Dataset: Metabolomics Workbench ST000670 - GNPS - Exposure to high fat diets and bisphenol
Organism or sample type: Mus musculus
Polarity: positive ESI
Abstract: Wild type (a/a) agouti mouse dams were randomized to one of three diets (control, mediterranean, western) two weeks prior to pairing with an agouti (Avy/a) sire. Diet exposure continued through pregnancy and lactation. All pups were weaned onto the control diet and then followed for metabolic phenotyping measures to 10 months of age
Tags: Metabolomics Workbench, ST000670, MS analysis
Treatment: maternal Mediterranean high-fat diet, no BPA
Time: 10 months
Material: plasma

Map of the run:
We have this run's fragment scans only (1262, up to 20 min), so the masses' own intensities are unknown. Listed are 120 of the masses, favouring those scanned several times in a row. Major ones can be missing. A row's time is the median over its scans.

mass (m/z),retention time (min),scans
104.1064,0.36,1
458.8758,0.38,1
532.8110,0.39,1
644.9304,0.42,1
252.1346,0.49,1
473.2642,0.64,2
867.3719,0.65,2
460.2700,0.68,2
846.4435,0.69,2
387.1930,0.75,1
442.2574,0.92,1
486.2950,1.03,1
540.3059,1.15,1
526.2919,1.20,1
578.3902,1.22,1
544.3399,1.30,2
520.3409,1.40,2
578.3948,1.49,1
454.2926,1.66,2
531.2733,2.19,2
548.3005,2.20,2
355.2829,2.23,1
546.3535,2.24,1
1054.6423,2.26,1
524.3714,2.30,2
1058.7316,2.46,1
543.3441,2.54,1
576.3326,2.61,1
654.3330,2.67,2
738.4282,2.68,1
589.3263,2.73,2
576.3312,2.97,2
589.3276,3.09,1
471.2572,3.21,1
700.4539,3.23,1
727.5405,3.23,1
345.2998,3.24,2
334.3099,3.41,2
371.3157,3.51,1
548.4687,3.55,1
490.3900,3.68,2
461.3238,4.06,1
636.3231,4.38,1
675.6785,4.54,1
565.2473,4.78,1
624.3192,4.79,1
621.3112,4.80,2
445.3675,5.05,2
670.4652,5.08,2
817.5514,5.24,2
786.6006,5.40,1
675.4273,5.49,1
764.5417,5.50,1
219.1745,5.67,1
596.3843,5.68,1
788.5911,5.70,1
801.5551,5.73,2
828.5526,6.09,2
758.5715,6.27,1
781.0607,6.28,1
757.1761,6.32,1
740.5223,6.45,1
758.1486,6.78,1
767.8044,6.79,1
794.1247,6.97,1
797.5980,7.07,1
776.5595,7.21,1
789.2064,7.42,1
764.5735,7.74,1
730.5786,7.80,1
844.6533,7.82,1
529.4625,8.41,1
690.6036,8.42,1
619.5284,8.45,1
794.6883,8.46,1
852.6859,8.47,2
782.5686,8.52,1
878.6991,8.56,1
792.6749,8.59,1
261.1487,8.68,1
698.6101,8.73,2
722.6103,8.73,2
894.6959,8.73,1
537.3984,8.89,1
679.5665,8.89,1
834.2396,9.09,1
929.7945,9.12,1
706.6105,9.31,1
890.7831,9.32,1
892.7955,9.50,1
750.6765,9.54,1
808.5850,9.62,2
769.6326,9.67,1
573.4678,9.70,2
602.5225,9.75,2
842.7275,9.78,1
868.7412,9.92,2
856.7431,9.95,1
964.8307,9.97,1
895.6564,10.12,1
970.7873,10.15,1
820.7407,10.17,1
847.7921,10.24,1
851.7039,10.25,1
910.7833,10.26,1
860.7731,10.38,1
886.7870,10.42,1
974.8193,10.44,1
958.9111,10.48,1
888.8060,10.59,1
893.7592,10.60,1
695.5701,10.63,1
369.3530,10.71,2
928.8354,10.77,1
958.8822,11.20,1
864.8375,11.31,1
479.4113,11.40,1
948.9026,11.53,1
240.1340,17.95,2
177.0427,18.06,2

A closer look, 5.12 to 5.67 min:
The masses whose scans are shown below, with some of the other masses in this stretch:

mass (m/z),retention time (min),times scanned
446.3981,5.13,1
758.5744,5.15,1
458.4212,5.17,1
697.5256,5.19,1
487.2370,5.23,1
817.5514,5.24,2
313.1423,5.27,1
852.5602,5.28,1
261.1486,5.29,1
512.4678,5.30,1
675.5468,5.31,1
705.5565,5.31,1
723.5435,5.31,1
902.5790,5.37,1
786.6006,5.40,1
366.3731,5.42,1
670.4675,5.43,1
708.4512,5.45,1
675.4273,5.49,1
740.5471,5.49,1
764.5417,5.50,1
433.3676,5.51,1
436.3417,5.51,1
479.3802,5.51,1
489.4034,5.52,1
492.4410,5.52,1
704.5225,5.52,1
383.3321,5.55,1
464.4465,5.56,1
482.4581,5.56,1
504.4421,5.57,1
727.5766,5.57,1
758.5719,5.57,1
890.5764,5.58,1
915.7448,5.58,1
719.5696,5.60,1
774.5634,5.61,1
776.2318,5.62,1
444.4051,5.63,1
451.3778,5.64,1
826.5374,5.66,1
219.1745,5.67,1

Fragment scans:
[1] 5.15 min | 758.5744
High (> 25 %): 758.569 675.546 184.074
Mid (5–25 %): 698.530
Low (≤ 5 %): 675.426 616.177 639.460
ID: PC 34:2, C42H80NO8P, [M+H]+; phosphatidylcholine by its class-specific fragments.
Peaks:
184.074 C5H15NO4P+
758.569 C42H81NO8P+ precursor

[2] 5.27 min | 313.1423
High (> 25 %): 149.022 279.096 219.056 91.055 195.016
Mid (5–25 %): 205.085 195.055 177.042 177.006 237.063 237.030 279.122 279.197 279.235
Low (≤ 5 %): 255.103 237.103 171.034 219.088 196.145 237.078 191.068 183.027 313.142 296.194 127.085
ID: Best ion formula, uncertain: C19H21O4+. Some main peaks are unassigned, so the spectrum may be mixed.

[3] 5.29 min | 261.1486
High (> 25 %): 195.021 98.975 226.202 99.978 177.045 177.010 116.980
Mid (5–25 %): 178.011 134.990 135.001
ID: The ion is C16H21O3+. This ion alone may not settle the call.

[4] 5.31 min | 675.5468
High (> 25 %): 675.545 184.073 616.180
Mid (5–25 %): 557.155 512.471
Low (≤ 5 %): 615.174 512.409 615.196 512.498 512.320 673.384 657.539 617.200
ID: Lipid: SM 32:1;O2 (C37H75N2O6P, [M+H]+).
Peaks:
184.073 C5H15NO4P+
675.545 C37H76N2O6P+ precursor

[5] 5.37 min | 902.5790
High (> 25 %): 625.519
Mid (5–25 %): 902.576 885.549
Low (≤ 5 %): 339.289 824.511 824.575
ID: phosphatidylinositol; PI 38:5; C47H81O13P; [M+NH4]+.
Peaks:
339.289 C21H39O3+
885.549 C47H82O13P+ (NH3 lost)
902.576 C47H85NO13P+ precursor

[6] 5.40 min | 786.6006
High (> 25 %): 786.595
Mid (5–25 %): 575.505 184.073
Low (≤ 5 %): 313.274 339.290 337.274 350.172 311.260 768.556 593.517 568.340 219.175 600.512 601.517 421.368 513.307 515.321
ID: PC 36:2, C44H84NO8P, [M+H]+; phosphatidylcholine by its class-specific fragments.
Peaks:
184.073 C5H15NO4P+
219.175 C15H23O+
311.260 C19H35O3+
313.274 C19H37O3+
337.274 C21H37O3+
339.290 C21H39O3+
350.172 C15H29NO6P+
575.505 C37H67O4+
593.517 C37H69O5+
786.595 C44H85NO8P+ precursor

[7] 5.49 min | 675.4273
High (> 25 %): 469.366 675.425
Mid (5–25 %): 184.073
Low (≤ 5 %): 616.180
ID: Best ion formula, uncertain: C40H60NaO7+. This ion alone may not settle the call. Confidence 0.80.

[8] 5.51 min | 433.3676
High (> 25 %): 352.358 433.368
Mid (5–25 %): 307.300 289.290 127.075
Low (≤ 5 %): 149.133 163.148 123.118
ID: Candidate ion formulas, none certain: C23H49N2O5+ 0.09.

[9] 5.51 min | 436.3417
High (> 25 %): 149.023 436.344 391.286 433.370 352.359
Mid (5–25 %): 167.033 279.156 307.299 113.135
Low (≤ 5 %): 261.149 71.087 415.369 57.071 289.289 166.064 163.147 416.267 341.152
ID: The ion is C26H46NO4+. Confidence 0.99. Class: Benzene and substituted derivatives.
Peaks:
149.023 C8H5O3+
307.299 C21H39O+
352.359 C23H46NO+ (C3O3 lost)
391.286 C24H39O4+ (C2H7N lost)
436.344 C26H46NO4+ precursor

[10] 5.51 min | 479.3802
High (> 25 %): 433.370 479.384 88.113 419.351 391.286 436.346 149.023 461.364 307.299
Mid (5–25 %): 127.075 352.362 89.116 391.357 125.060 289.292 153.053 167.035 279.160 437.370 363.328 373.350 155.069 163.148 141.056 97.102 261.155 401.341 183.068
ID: Small ions: 97.102 C7H13+, 88.113 C5H14N+.

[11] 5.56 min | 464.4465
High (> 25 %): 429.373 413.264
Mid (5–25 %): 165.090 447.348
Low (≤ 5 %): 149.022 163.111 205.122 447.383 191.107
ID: Best ion formula, uncertain: C30H58NO2+. This ion alone may not settle the call. Some main peaks are unassigned, so the spectrum may be mixed.

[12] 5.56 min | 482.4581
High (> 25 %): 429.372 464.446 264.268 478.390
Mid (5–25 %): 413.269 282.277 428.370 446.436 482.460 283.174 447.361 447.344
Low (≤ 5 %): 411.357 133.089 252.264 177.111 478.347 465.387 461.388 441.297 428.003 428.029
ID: [M+H]+ of Cer 18:1;O2/12:0, C30H59NO3 (rule-based lipid annotation). Double-bond positions are not determined.
Peaks:
264.268 C18H34N+
446.436 C30H56NO+ (2 H2O lost)
464.446 C30H58NO2+ (H2O lost)
482.460 C30H60NO3+ precursor

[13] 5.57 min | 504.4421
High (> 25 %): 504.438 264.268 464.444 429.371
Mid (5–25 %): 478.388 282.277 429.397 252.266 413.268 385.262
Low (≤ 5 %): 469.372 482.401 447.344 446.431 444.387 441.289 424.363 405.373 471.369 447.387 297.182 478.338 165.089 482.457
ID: Appears at about the same time as scan 12, and the two masses fit one molecule, C30H59NO3, as [M+H]+ there and [M+Na]+ here. Likely the lipid Cer 30:1;O2 (C30H59NO3, [M+Na]+). This ion alone may not settle the call. Confidence 0.87.
Peaks:
429.371 C27H50NaO2+ (C3H9NO lost)
446.431 C28H57NNaO+ (C2H2O2 lost)
504.438 C30H59NNaO3+ precursor

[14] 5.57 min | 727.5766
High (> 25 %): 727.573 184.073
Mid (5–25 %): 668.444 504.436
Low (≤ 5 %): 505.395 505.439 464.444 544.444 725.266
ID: [M+H]+ of SM 36:3;O2, C41H79N2O6P (rule-based lipid annotation).
Peaks:
184.073 C5H15NO4P+
727.573 C41H80N2O6P+ precursor

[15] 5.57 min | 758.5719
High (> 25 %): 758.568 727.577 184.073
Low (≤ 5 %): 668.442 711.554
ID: [M+H]+ of PC 34:2, C42H80NO8P (rule-based lipid annotation).
Peaks:
184.073 C5H15NO4P+
758.568 C42H81NO8P+ precursor

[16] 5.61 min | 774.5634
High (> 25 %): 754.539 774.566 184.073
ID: Best ion formula, uncertain: C42H81NO9P+.

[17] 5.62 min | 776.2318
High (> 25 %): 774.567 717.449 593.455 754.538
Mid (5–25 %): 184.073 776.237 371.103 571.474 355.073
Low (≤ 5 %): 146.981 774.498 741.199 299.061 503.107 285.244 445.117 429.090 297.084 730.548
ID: Likely siloxane background ion. This scan alone may not settle the call. Confidence 0.93.

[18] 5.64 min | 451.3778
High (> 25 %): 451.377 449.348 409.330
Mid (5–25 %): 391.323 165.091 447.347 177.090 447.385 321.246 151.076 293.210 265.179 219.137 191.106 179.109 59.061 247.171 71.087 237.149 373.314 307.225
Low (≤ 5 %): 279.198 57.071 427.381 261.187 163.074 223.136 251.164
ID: Best ion formula, uncertain: C28H51O4+. Confidence 0.64.
Peaks:
71.087 C5H11+
151.076 C9H11O2+
165.091 C10H13O2+
191.106 C12H15O2+
219.137 C14H19O2+
237.149 C14H21O3+
247.171 C16H23O2+
251.164 C15H23O3+
265.179 C16H25O3+
279.198 C17H27O3+
293.210 C18H29O3+
307.225 C19H31O3+
321.246 C20H33O3+
373.314 C25H41O2+
391.323 C25H43O3+ (C3H8O lost)
409.330 C25H45O4+ (C3H6 lost)
451.377 C28H51O4+ precursor

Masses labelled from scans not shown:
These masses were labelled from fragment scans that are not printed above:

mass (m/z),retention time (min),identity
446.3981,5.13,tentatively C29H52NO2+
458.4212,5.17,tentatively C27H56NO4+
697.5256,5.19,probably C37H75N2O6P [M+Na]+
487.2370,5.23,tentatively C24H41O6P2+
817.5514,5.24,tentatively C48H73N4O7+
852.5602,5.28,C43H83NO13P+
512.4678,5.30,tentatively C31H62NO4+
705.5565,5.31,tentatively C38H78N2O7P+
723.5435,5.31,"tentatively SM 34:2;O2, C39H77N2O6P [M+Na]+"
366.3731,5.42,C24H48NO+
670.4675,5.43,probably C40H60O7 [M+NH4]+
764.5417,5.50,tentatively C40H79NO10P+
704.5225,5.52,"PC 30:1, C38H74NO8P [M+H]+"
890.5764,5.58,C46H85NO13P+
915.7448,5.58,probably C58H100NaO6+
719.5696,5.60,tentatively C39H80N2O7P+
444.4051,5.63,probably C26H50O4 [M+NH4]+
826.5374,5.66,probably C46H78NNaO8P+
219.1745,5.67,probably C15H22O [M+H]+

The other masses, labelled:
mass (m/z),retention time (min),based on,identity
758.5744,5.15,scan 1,"PC 34:2, C42H80NO8P [M+H]+"
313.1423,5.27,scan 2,tentatively C19H21O4+ (the spectrum may be mixed)
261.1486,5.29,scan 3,probably C16H21O3+
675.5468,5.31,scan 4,"SM 32:1;O2, C37H75N2O6P [M+H]+"
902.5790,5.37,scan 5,"PI 38:5, C47H81O13P [M+NH4]+"
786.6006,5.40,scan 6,"PC 36:2, C44H84NO8P [M+H]+"
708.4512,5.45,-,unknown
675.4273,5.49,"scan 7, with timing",probably [M+Na]+ of the molecule that gives 670.4675 (C40H60O7)
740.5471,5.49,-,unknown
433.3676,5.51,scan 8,unknown
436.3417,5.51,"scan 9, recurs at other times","C26H46NO4+ (perhaps background, or a peak's tail)"
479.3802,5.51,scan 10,unknown
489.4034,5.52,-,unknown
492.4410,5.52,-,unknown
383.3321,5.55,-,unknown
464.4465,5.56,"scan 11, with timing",probably [M+H-H2O]+ of the molecule that gives 482.4581 (Cer 18:1;O2/12:0)
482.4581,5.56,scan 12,"Cer 18:1;O2/12:0, C30H59NO3 [M+H]+"
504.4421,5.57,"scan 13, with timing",probably [M+Na]+ of the molecule that gives 482.4581 (Cer 18:1;O2/12:0)
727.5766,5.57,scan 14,"SM 36:3;O2, C41H79N2O6P [M+H]+"
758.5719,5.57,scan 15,"PC 34:2, C42H80NO8P [M+H]+"
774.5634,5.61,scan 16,tentatively C42H81NO9P+
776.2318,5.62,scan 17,probably a siloxane background ion
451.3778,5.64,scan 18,tentatively C28H51O4+

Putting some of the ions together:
- At 5.43 min, 2 masses probably come from one molecule, C40H60O7: 670.4675 [M+NH4]+ and 675.4273 [M+Na]+.
- At 5.56 min, 3 masses probably come from one molecule, Cer 18:1;O2/12:0 (C30H59NO3): 482.4581 [M+H]+, 504.4421 [M+Na]+ and 464.4465 [M+H-H2O]+.